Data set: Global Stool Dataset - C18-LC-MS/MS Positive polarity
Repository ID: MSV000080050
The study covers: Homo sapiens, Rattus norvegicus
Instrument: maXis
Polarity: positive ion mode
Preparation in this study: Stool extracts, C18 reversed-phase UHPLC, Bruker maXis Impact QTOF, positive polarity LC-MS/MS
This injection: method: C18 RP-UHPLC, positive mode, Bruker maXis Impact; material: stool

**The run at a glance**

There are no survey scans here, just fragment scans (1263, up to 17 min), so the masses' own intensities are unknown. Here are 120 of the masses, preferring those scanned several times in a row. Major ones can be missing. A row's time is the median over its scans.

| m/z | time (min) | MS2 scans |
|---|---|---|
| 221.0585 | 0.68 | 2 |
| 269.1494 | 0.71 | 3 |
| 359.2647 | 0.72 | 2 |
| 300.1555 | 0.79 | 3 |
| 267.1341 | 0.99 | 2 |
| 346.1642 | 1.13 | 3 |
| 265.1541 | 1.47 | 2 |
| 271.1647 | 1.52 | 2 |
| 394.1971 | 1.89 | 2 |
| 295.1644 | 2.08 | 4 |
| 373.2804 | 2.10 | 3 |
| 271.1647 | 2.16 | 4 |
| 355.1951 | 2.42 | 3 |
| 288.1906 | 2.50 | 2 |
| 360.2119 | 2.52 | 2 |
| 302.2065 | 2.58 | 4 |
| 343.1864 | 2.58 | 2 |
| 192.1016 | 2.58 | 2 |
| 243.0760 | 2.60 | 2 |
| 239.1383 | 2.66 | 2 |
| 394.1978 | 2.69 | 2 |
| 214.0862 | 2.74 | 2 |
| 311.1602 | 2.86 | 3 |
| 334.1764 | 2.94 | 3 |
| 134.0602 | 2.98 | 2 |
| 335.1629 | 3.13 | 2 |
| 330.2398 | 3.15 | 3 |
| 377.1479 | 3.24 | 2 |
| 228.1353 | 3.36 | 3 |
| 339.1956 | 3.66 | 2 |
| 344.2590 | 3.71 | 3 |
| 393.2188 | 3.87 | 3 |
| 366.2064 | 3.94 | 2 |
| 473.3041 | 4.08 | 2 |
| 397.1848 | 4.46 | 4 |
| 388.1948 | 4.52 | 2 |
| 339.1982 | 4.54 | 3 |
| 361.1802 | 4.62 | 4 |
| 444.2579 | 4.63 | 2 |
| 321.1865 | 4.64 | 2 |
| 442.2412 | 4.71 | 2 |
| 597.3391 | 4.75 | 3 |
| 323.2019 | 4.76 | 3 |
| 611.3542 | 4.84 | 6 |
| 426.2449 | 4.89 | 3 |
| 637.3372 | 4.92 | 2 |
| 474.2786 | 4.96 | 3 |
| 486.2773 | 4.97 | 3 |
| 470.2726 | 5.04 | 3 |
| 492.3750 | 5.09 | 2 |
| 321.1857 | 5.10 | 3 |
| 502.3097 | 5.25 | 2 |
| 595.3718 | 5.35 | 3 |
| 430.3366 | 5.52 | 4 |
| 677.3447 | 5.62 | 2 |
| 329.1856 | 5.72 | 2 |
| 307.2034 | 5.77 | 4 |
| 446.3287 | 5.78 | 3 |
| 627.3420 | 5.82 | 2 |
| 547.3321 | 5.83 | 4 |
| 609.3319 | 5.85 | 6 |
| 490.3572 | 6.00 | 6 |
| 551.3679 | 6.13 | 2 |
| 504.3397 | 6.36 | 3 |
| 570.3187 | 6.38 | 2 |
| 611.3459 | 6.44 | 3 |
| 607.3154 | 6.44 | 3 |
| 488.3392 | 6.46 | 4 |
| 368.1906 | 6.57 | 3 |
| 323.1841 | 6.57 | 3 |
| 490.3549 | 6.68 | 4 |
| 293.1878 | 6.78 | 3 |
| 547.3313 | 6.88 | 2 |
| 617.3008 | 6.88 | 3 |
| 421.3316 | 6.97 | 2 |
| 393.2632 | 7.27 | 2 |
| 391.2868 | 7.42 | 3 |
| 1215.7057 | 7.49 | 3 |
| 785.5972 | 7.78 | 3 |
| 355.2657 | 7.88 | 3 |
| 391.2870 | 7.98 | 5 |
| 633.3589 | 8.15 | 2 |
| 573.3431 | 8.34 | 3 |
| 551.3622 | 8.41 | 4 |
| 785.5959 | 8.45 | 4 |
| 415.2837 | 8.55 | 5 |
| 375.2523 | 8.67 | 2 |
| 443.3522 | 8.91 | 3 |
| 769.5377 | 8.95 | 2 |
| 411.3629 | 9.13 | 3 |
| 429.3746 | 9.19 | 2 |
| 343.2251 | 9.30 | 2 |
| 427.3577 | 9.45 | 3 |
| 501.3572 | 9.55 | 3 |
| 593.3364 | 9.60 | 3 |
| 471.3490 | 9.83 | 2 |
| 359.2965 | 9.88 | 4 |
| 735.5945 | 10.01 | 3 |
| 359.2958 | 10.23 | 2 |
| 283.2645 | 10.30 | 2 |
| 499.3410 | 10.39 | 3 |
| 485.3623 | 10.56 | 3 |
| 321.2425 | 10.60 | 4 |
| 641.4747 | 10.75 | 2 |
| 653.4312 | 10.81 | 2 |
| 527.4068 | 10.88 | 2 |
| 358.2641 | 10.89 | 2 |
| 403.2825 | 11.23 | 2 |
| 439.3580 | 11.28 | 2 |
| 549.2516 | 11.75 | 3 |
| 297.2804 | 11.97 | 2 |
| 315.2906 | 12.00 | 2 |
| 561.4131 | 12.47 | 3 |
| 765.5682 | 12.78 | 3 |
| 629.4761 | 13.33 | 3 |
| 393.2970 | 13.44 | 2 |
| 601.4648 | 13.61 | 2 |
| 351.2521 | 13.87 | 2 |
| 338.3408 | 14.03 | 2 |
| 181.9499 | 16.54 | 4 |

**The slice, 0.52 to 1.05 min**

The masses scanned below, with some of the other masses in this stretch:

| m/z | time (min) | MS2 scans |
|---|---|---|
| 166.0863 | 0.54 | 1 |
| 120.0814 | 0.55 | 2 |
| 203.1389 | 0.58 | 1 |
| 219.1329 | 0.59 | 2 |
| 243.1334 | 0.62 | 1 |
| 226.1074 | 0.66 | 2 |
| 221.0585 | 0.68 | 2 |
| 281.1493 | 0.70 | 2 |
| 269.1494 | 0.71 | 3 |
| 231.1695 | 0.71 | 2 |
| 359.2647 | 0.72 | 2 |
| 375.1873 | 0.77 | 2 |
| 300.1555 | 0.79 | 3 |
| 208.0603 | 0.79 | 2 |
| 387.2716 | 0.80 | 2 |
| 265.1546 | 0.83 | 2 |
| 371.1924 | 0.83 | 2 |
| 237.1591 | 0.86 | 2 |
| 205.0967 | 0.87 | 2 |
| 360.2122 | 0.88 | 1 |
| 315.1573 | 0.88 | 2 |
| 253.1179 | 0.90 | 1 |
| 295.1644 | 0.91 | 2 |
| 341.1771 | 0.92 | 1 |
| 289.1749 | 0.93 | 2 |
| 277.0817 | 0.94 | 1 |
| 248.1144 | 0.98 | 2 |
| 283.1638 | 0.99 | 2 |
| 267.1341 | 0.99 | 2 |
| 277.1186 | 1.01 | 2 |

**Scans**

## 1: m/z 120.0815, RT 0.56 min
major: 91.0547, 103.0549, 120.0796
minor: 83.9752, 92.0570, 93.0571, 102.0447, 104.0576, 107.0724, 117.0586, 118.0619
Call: Ion formula C8H10N+; adduct and structure open. Possibly formed in the source. Estimated probability 1.00.
Peak formulas, by exact mass:
  120.0796 = C8H10N+ precursor
  103.0549 = C8H7+ loss of NH3
  91.0547 = C7H7+ loss of CH3N

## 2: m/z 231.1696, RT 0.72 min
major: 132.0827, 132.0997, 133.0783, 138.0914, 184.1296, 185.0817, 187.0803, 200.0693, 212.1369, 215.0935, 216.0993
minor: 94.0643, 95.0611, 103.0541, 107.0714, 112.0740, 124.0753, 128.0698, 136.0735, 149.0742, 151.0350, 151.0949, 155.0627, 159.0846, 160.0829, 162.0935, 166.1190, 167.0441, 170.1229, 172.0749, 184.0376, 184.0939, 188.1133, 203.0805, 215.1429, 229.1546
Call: Best ion formula, uncertain: C11H23N2O3+. This scan alone may not settle the call. Much of the strong signal is not assigned to this ion.

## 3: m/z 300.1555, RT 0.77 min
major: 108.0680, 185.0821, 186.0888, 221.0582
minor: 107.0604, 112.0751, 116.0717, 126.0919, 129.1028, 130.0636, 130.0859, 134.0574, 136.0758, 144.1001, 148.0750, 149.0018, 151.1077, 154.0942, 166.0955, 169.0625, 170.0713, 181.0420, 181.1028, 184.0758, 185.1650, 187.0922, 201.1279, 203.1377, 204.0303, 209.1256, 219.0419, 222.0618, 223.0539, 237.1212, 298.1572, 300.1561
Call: Low-mass fragments fit 116.0717 C5H10NO2+, 107.0604 C6H7N2+. No confident formula. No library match.

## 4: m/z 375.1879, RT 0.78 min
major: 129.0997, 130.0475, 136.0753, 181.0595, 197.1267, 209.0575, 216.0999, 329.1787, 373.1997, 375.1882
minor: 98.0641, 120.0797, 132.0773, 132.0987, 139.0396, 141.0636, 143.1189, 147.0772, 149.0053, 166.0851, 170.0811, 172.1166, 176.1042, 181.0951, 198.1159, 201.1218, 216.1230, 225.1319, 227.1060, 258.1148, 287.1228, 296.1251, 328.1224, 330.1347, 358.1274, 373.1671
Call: Ion C15H27N4O7+, likely [M+H]+ of C15H26N4O7; structure open. This scan alone may not settle the call. Estimated probability 0.82.
Peak formulas, by exact mass:
  375.1882 = C15H27N4O7+ precursor
  296.1251 = C13H18N3O5+
  287.1228 = C12H19N2O6+ loss of C3H8N2O
  227.1060 = C13H13N3O+•
  216.1230 = C10H18NO4+
  198.1159 = C13H14N2+•
  176.1042 = C6H14N3O3+
  170.0811 = C8H12NO3+
  147.0772 = C5H11N2O3+
  143.1189 = C7H15N2O+
  139.0396 = C7H7O3+
  136.0753 = C8H10NO+
  132.0773 = C4H10N3O2+
Structure candidates for C15H26N4O7 [M+H]+, most likely first:
  Asn-Glu-Leu, CC(C)CC(NC(=O)C(CCC(=O)O)NC(=O)C(N)CC(N)=O)C(=O)O (11%)
  Asn-Glu-Ile, CCC(C)C(NC(=O)C(CCC(=O)O)NC(=O)C(N)CC(N)=O)C(=O)O (7%)
  not listed (82%)

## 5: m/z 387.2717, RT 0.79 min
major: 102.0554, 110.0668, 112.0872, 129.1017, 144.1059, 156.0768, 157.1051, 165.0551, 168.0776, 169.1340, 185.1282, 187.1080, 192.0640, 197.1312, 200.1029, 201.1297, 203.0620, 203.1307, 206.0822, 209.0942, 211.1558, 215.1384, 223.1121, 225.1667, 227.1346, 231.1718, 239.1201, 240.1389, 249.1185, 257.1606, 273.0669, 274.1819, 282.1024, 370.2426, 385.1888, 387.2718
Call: Losses from the precursor: NH3 to 370.2426. Low-mass fragments fit 156.0768 C6H10N3O2+, 102.0554 C4H8NO2+. No confident formula. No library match.

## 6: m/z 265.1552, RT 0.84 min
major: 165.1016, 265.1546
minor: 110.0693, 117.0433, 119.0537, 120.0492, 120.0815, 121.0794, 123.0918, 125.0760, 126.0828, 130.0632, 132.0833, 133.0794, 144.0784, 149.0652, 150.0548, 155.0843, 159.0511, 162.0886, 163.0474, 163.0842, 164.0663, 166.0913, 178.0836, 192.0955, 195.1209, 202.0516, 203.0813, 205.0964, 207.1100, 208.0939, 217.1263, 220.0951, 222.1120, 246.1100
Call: Ion C14H21N2O3+, likely [M+H]+ of C14H20N2O3; structure open. This scan alone may not settle the call. Estimated probability 0.76.
Peak formulas, by exact mass:
  265.1546 = C14H21N2O3+ precursor
  222.1120 = C12H16NO3+ loss of C2H5N
  205.0964 = C11H13N2O2+ loss of C3H8O
  203.0813 = C11H11N2O2+
  165.1016 = C9H13N2O+
  150.0548 = C8H8NO2+
  123.0918 = C7H11N2+
  120.0815 = C8H10N+

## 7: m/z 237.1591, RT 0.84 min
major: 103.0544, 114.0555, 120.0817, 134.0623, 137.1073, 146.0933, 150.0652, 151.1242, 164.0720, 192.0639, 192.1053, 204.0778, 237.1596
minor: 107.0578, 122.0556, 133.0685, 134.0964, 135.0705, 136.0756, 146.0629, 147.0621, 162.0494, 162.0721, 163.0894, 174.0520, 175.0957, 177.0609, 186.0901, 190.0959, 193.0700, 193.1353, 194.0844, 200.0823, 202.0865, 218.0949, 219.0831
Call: Best ion formula, uncertain: C13H21N2O2+. This scan alone may not settle the call. Much of the strong signal is not assigned to this ion.

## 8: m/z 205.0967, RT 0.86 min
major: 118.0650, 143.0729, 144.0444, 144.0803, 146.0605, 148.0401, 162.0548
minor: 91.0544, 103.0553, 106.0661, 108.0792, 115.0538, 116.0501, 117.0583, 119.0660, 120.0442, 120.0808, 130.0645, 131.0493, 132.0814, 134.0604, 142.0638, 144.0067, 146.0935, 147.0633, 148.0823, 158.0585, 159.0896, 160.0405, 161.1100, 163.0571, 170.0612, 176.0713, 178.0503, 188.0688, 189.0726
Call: Tentatively Tryptophan, NC(Cc1c[nH]c2ccccc12)C(=O)O (C11H12N2O2, [M+H]+). Estimated probability 0.65.
Peak formulas, by exact mass:
  176.0713 = C10H10NO2+ loss of CH3N
  170.0612 = C11H8NO+ loss of H2O + NH3
  162.0548 = C9H8NO2+ loss of C2H5N
  160.0405 = C9H6NO2+ loss of C2H7N
  148.0401 = C8H6NO2+ loss of C3H7N
  146.0605 = C9H8NO+ loss of C2H5NO
  144.0803 = C10H10N+ loss of CH3NO2
  144.0444 = C9H6NO+ loss of C2H7NO
  143.0729 = C10H9N+•
  134.0604 = C8H8NO+ loss of C3H5NO
  132.0814 = C9H10N+ loss of C2H3NO2
  131.0493 = C9H7O+ loss of C2H6N2O
  130.0645 = C9H8N+ loss of C2H5NO2
  120.0808 = C8H10N+ loss of C3H3NO2
  120.0442 = C7H6NO+ loss of C4H7NO
  118.0650 = C8H8N+ loss of C3H5NO2
  117.0583 = C8H7N+•
  116.0501 = C8H6N+ loss of C3H7NO2
  115.0538 = C9H7+ loss of C2H6N2O2
  106.0661 = C7H8N+ loss of C4H5NO2
  103.0553 = C8H7+
Structure candidates for C11H12N2O2 [M+H]+, most likely first:
  Tryptophan, NC(Cc1c[nH]c2ccccc12)C(=O)O (65%)
  not listed (35%)

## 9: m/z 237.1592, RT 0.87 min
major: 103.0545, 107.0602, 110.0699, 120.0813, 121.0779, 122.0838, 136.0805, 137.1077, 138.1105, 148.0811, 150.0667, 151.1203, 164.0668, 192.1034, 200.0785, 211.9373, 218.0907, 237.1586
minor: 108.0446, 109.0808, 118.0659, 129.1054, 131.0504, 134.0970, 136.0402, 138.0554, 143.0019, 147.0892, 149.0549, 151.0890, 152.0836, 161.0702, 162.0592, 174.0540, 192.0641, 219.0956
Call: Best ion formula, uncertain: C13H21N2O2+. This scan alone may not settle the call. Much of the strong signal is not assigned to this ion.

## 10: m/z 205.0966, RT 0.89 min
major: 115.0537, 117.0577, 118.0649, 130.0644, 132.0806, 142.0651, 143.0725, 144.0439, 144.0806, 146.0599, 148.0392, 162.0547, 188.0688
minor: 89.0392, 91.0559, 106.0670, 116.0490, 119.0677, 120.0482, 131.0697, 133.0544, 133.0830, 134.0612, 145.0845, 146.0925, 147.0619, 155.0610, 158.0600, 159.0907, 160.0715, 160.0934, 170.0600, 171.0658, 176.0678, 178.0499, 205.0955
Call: Ion formula C11H13N2O2+; adduct and structure open. Estimated probability 1.00.
Peak formulas, by exact mass:
  205.0955 = C11H13N2O2+ precursor
  170.0600 = C11H8NO+ loss of H2O + NH3
  162.0547 = C9H8NO2+ loss of C2H5N
  158.0600 = C10H8NO+ loss of CH5NO
  155.0610 = C10H7N2+
  148.0392 = C8H6NO2+ loss of C3H7N
  146.0599 = C9H8NO+ loss of C2H5NO
  144.0806 = C10H10N+ loss of CH3NO2
  144.0439 = C9H6NO+ loss of C2H7NO
  143.0725 = C10H9N+•
  142.0651 = C10H8N+ loss of CH5NO2
  134.0612 = C8H8NO+ loss of C3H5NO
  132.0806 = C9H10N+ loss of C2H3NO2
  130.0644 = C9H8N+ loss of C2H5NO2
  118.0649 = C8H8N+ loss of C3H5NO2
  117.0577 = C8H7N+•
  116.0490 = C8H6N+ loss of C3H7NO2
  115.0537 = C9H7+ loss of C2H6N2O2
  89.0392 = C7H5+

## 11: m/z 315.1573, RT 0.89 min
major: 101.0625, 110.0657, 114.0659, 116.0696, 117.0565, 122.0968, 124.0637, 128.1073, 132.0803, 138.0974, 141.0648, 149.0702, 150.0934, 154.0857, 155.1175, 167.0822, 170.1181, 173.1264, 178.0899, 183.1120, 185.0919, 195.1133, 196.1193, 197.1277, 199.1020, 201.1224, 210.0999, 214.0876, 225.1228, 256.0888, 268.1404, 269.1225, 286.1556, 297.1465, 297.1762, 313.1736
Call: Losses from the precursor: H2O to 297.1465. Low-mass fragments fit 122.0968 C8H12N+, 114.0659 C4H8N3O+. Ranked ion formulas (unconfirmed): C15H19N6O2+, score 0.12. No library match.

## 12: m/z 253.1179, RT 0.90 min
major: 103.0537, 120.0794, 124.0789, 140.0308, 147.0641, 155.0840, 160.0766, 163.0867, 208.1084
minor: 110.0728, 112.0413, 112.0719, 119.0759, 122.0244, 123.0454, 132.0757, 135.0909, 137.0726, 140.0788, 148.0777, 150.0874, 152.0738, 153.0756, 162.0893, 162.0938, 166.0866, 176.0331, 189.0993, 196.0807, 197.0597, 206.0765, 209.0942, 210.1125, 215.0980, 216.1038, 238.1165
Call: Best ion formula, uncertain: C12H17N2O4+. This scan alone may not settle the call.

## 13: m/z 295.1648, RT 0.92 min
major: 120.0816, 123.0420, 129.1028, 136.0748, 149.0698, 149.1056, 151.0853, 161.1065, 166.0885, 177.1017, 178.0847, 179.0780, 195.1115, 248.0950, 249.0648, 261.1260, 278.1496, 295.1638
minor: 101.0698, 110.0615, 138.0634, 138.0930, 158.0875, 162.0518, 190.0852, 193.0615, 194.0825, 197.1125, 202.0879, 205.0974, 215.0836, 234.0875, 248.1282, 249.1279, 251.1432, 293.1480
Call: Losses from the precursor: C6H10O4 to 149.1056. Low-mass fragments fit 120.0816 C8H10N+. No confident formula. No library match.

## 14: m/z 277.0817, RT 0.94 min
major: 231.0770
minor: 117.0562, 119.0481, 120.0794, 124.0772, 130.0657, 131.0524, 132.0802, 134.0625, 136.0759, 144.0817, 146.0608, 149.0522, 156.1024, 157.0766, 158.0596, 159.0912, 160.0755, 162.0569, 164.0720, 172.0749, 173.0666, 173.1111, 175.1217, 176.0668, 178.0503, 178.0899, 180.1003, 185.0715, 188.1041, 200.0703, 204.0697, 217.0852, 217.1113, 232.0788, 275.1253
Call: Best ion formula, uncertain: C13H13N2O5+. This scan alone may not settle the call. Estimated probability 0.72.
Peak formulas, by exact mass:
  231.0770 = C12H11N2O3+ loss of CH2O2
  200.0703 = C12H10NO2+ loss of CH3NO3
  185.0715 = C11H9N2O+ loss of C2H4O4
  178.0503 = C9H8NO3+ loss of C4H5NO2
  164.0720 = C9H10NO2+
  160.0755 = C10H10NO+
  159.0912 = C10H11N2+
  158.0596 = C10H8NO+
  144.0817 = C10H10N+
  136.0759 = C8H10NO+
  132.0802 = C9H10N+
  130.0657 = C9H8N+

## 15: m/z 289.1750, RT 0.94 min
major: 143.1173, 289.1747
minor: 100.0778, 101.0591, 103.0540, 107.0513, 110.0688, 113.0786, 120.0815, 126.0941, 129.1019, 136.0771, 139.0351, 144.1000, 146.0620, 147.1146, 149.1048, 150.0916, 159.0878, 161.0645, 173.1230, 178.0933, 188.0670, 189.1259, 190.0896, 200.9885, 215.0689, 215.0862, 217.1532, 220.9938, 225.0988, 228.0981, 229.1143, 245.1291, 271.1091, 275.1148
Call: Losses from the precursor: C6H10O4 to 143.1173. Low-mass fragments fit 120.0815 C8H10N+, 103.0540 C8H7+. No confident formula. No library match.

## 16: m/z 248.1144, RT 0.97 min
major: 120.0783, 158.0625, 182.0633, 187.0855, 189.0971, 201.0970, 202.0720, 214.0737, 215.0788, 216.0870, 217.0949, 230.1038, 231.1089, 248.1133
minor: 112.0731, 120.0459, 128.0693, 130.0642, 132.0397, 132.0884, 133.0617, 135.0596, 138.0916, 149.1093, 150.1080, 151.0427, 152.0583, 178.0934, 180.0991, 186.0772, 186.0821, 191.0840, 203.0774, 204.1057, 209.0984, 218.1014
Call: Best ion formula, uncertain: C11H14N5O2+. This scan alone may not settle the call.

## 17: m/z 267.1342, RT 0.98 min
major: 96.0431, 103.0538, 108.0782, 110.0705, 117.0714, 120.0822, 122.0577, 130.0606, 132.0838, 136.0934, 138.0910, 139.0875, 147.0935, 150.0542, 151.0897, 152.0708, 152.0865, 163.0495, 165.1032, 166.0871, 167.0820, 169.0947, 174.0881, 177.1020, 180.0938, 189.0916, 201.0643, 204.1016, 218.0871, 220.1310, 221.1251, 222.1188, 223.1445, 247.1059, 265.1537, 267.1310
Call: Best ion formula, uncertain: C13H19N2O4+. This scan alone may not settle the call.

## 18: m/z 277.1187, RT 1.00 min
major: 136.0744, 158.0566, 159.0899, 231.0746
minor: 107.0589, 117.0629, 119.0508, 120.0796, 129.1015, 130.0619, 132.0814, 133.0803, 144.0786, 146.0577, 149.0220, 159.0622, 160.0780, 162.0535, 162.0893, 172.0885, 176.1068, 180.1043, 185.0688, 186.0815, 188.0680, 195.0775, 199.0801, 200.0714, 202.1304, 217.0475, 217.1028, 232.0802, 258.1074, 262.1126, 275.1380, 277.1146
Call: Best ion formula, uncertain: C14H17N2O4+. This scan alone may not settle the call.

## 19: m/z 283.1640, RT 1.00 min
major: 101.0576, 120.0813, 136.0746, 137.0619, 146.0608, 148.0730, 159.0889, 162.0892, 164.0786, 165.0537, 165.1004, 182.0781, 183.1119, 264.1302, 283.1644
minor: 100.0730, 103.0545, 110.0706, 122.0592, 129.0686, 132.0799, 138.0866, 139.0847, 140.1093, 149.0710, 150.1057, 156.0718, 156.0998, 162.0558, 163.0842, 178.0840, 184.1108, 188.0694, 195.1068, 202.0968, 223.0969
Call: Low-mass fragments fit 120.0813 C8H10N+, 103.0545 C8H7+. No confident formula. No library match.

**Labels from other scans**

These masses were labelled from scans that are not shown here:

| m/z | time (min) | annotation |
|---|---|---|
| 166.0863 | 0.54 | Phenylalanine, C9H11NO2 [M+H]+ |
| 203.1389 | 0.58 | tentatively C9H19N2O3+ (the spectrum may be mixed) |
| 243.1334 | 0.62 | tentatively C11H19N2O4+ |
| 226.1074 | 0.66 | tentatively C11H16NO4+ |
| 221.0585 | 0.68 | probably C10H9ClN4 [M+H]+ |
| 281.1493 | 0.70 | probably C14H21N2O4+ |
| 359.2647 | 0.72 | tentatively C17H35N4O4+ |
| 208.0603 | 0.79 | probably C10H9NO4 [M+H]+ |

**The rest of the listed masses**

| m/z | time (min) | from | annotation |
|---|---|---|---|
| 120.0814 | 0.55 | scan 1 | C8H10N+ |
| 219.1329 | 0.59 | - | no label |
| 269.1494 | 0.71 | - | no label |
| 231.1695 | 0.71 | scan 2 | tentatively C11H23N2O3+ (the spectrum may be mixed) |
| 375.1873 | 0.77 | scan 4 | probably C15H26N4O7 [M+H]+ |
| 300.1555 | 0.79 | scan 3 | no label |
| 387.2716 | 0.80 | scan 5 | no label |
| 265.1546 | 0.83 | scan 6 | probably C14H20N2O3 [M+H]+ |
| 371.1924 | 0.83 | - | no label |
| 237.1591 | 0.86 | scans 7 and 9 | tentatively C13H21N2O2+ (the spectrum may be mixed) |
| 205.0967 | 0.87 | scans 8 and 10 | tentatively Tryptophan, C11H12N2O2 [M+H]+ |
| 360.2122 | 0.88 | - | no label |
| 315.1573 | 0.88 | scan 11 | no label |
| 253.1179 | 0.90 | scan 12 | tentatively C12H17N2O4+ |
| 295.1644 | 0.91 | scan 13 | no label |
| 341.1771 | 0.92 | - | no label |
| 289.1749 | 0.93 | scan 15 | no label |
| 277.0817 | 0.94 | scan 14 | tentatively C13H13N2O5+ |
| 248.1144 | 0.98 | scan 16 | tentatively C11H14N5O2+ |
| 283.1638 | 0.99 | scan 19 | no label |
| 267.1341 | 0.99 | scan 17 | tentatively C13H19N2O4+ |
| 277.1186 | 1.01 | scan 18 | tentatively C14H17N2O4+ |